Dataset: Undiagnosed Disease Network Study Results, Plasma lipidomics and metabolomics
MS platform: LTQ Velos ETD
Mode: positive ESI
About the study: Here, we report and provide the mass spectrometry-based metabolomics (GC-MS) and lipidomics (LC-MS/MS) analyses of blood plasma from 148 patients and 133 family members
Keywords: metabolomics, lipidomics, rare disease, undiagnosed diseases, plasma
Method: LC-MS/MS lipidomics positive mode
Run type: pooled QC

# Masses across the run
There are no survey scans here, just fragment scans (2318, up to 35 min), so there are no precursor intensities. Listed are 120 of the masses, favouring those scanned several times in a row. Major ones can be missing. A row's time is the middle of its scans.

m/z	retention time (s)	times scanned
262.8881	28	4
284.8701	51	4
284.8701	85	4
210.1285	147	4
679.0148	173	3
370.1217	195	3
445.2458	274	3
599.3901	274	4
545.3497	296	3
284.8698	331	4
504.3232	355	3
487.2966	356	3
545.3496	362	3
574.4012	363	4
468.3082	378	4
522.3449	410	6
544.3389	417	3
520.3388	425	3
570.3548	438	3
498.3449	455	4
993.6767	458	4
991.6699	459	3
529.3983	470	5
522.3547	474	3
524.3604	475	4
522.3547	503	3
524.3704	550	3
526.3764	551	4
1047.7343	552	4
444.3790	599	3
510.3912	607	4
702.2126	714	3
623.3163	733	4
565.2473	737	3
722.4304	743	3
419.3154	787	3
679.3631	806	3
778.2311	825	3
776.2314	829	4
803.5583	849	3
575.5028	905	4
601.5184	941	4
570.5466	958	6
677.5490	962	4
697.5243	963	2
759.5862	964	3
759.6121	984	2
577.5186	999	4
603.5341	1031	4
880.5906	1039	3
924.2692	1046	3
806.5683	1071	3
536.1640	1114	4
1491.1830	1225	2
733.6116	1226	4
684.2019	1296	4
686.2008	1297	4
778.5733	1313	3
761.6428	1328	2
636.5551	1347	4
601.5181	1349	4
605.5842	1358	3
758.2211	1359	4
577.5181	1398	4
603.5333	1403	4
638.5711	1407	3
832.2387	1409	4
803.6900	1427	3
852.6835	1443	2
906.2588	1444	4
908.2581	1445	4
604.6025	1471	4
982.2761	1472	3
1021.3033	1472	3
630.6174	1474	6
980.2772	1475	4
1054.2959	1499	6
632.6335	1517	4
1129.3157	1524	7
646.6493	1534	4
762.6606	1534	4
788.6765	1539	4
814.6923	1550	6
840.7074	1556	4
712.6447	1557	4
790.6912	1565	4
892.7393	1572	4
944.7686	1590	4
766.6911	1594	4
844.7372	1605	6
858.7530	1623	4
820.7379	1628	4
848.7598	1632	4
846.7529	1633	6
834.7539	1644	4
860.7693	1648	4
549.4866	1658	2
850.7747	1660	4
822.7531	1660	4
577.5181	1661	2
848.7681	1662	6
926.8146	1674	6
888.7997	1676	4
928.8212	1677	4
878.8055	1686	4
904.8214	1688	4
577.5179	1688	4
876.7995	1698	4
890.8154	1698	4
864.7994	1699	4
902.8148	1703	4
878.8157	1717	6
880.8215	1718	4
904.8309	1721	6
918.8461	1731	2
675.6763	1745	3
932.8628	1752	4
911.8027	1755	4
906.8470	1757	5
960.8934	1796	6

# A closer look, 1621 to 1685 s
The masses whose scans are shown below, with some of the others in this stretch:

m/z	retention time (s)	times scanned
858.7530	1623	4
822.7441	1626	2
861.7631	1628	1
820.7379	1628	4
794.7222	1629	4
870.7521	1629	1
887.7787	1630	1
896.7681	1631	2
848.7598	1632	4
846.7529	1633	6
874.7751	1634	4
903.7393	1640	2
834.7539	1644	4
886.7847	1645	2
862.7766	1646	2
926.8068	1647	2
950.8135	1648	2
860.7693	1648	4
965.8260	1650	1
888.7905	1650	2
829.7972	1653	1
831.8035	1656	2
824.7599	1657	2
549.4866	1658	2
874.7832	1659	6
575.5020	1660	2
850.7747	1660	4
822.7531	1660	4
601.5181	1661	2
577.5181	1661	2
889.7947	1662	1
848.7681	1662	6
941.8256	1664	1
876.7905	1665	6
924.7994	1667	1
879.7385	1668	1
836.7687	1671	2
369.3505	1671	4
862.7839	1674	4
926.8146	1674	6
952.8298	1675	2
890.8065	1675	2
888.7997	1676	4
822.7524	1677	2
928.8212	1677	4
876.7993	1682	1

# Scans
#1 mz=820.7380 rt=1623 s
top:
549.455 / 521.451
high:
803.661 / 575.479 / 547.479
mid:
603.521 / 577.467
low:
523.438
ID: The ion is C51H98NO6+. A better scan would help confirm this.

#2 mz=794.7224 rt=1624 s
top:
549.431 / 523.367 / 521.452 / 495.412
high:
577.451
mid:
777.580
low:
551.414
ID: Best ion formula, uncertain: C49H96NO6+. Some main peaks are unassigned, so the spectrum may be mixed.

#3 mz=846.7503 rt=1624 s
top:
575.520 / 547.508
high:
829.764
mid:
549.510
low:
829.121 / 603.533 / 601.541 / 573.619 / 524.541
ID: Best ion formula, uncertain: C53H100NO6+.

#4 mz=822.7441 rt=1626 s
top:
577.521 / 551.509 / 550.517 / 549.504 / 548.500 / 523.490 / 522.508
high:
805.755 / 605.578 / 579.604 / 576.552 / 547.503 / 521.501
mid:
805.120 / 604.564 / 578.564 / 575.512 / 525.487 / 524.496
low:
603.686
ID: The ion is C51H98NO6+. What was isolated is the M+2 isotope of that ion.

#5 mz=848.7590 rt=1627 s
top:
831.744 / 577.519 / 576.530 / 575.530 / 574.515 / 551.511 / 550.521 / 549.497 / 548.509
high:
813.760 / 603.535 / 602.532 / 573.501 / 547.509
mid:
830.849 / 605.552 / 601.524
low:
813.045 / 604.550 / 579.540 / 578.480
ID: Best ion formula, uncertain: C53H100NO6+. What was isolated is the M+2 isotope of that ion.

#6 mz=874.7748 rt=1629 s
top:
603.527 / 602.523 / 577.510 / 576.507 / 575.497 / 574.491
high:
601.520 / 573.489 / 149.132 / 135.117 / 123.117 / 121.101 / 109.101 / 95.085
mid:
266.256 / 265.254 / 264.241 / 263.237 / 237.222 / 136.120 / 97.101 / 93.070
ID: Best ion formula, uncertain: C55H102NO6+. What was isolated is the M+2 isotope of that ion.

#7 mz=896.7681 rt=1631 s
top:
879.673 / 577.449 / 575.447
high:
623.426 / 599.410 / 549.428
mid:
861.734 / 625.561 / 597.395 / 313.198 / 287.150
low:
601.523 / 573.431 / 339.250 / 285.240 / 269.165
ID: Best ion formula, uncertain: C57H102NO6+. Some main peaks are unassigned, so the spectrum may be mixed.

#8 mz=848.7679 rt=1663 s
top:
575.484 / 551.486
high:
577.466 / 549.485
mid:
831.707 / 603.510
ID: The ion is C53H102NO6+. A better scan would help confirm this.

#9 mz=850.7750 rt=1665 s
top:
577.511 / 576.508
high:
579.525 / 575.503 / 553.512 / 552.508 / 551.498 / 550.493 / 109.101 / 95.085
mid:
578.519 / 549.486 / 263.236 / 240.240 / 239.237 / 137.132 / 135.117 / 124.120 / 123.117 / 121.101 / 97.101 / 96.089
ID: The ion is C53H102NO6+. What was isolated is the M+2 isotope of that ion.

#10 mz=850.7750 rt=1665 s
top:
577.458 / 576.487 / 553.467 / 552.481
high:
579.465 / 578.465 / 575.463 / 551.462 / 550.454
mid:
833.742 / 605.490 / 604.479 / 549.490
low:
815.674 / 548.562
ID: Best ion formula, uncertain: C53H102NO6+. What was isolated is the M+2 isotope of that ion.

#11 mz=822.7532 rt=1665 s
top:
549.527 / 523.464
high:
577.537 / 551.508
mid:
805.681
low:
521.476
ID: The ion is C51H100NO6+.

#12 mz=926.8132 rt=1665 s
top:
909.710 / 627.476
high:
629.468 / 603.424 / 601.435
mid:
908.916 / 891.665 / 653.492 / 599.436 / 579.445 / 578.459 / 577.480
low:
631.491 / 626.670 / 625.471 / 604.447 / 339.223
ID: The ion is C59H108NO6+. A better scan would help confirm this. Some main peaks are unassigned, so the spectrum may be mixed.

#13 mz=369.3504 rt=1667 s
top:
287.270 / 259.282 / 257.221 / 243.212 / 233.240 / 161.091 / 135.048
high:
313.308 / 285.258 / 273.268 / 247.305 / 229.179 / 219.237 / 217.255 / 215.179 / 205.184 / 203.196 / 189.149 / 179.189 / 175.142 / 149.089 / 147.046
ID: Best ion formula, uncertain: C27H45+. A better scan would help confirm this. Some main peaks are unassigned, so the spectrum may be mixed.

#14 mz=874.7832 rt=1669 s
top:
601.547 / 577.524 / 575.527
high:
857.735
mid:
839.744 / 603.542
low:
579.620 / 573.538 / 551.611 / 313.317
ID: Best ion formula, uncertain: C55H104NO6+.

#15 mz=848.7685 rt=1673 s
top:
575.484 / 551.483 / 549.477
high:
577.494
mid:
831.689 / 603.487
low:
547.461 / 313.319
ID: The ion is C53H102NO6+. A better scan would help confirm this. Some main peaks are unassigned, so the spectrum may be mixed.

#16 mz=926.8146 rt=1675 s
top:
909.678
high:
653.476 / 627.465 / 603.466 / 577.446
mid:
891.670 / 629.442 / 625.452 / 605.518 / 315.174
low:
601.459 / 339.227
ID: Best ion formula, uncertain: C59H108NO6+. Some main peaks are unassigned, so the spectrum may be mixed.

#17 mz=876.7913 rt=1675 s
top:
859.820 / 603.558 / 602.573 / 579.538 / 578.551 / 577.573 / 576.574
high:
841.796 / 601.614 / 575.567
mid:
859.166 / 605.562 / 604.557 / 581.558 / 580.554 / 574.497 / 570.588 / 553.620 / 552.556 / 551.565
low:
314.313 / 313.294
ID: The ion is C55H104NO6+. What was isolated is the M+2 isotope of that ion.

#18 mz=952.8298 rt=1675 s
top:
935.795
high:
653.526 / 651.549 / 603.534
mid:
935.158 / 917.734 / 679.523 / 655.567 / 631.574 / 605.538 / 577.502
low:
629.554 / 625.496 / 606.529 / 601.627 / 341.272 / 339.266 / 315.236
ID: The ion is C61H110NO6+.

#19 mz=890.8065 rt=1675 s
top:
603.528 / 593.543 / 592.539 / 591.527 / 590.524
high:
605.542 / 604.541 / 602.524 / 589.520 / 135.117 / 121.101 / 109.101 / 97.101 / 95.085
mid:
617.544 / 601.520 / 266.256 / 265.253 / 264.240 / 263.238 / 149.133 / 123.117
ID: Best ion formula, uncertain: C56H106NO6+. What was isolated is the M+2 isotope of that ion.

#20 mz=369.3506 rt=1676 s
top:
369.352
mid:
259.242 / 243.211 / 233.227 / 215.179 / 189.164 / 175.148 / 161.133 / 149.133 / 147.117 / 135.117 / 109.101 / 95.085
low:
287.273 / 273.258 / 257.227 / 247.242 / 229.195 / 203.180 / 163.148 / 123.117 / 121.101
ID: The ion is C27H45+. Likely class: Steroids and steroid derivatives.
Peak assignments:
  95.085: C7H11+
  109.101: C8H13+
  121.101: C9H13+
  123.117: C9H15+
  135.117: C10H15+
  147.117: C11H15+
  149.133: C11H17+
  161.133: C12H17+
  163.148: C12H19+
  175.148: C13H19+
  189.164: C14H21+
  203.180: C15H23+
  215.179: C16H23+
  229.195: C17H25+
  233.227: C17H29+
  243.211: C18H27+
  247.242: C18H31+
  257.227: C19H29+
  259.242: C19H31+
  273.258: C20H33+
  287.273: C21H35+
  369.352: C27H45+ precursor

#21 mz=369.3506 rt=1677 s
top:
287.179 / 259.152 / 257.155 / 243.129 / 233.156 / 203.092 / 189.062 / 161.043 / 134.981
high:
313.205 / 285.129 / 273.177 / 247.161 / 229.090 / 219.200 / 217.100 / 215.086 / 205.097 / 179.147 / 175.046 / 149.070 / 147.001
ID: The ion is C27H45+. A better scan would help confirm this. Some main peaks are unassigned, so the spectrum may be mixed.

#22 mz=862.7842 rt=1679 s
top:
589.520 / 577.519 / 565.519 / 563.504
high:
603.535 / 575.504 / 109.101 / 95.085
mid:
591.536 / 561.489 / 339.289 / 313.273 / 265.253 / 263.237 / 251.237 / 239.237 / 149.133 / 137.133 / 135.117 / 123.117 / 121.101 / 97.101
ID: triacylglycerol; TG 51:2; C54H100O6; [M+NH4]+. Sum composition; the individual chains are not resolved.
Peak assignments:
  95.085: C7H11+
  97.101: C7H13+
  109.101: C8H13+
  121.101: C9H13+
  123.117: C9H15+
  135.117: C10H15+
  137.133: C10H17+
  149.133: C11H17+
  239.237: C16H31O+
  251.237: C17H31O+
  263.237: C18H31O+
  265.253: C18H33O+
  313.273: C19H37O3+
  339.289: C21H39O3+
  561.489: C36H65O4+
  563.504: C36H67O4+
  565.519: C36H69O4+
  575.504: C37H67O4+
  577.519: C37H69O4+
  589.520: C38H69O4+
  591.536: C38H71O4+
  603.535: C39H71O4+

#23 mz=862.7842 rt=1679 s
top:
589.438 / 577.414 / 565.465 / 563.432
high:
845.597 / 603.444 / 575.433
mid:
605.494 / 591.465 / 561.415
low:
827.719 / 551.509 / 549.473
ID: The ion is C54H104NO6+. A better scan would help confirm this. Some main peaks are unassigned, so the spectrum may be mixed.

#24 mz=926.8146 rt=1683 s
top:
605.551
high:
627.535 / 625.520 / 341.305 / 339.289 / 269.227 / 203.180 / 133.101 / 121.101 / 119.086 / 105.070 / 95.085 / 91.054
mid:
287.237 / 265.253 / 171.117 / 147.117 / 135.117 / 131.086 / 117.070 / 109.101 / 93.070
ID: [M+NH4]+ of TG 56:5, C59H104O6 (rule-based lipid annotation).
Peak assignments:
  91.054: C7H7+
  93.070: C7H9+
  95.085: C7H11+
  105.070: C8H9+
  109.101: C8H13+
  117.070: C9H9+
  119.086: C9H11+
  121.101: C9H13+
  131.086: C10H11+
  133.101: C10H13+
  135.117: C10H15+
  147.117: C11H15+
  171.117: C13H15+
  203.180: C15H23+
  265.253: C18H33O+
  269.227: C20H29+
  287.237: C20H31O+
  339.289: C21H39O3+
  341.305: C21H41O3+
  605.551: C39H73O4+
  625.520: C41H69O4+
  627.535: C41H71O4+

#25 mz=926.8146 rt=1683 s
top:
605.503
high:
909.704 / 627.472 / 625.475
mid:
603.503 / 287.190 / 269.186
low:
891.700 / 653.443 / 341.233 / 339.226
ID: Best ion formula, uncertain: C59H108NO6+.
Peak assignments:
  605.503: C37H67NO5+•

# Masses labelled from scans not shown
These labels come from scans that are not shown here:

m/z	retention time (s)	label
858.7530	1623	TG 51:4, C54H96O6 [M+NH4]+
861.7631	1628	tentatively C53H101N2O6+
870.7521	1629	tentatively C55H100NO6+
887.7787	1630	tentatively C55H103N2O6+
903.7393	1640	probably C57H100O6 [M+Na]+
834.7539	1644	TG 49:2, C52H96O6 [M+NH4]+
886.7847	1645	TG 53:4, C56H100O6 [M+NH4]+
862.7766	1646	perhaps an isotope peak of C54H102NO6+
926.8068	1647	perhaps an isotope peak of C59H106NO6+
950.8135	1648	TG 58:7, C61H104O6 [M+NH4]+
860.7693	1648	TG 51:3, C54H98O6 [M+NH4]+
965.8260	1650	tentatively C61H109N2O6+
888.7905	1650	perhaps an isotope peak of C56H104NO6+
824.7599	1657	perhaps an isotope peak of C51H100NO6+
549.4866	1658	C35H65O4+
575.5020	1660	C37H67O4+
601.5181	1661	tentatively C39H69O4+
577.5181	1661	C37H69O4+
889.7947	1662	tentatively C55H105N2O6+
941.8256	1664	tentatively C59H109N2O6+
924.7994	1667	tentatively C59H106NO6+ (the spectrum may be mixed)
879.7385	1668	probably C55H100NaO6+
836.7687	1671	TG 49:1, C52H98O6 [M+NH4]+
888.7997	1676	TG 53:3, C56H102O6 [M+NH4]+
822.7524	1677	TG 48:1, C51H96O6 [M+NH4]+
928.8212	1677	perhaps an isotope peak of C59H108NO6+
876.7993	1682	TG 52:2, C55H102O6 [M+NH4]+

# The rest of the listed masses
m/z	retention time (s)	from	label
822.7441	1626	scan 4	perhaps an isotope peak of C51H98NO6+
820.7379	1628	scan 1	probably C51H98NO6+
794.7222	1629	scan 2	tentatively C49H96NO6+ (the spectrum may be mixed)
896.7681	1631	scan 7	tentatively C57H102NO6+ (the spectrum may be mixed)
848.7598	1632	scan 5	perhaps an isotope peak of C53H100NO6+
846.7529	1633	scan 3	tentatively C53H100NO6+
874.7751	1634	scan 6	perhaps an isotope peak of C55H102NO6+
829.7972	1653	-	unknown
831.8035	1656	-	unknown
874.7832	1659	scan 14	tentatively C55H104NO6+
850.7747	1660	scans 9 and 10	perhaps an isotope peak of C53H102NO6+
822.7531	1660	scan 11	probably C51H100NO6+
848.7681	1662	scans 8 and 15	probably C53H102NO6+
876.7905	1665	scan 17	perhaps an isotope peak of C55H104NO6+
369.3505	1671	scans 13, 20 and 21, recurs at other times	tentatively C27H45+ (the spectrum may be mixed) (perhaps background, or a peak's tail)
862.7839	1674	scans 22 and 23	TG 51:2, C54H100O6 [M+NH4]+
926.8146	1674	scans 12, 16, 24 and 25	TG 56:5, C59H104O6 [M+NH4]+
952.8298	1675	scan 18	probably C61H110NO6+
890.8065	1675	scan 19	perhaps an isotope peak of C56H106NO6+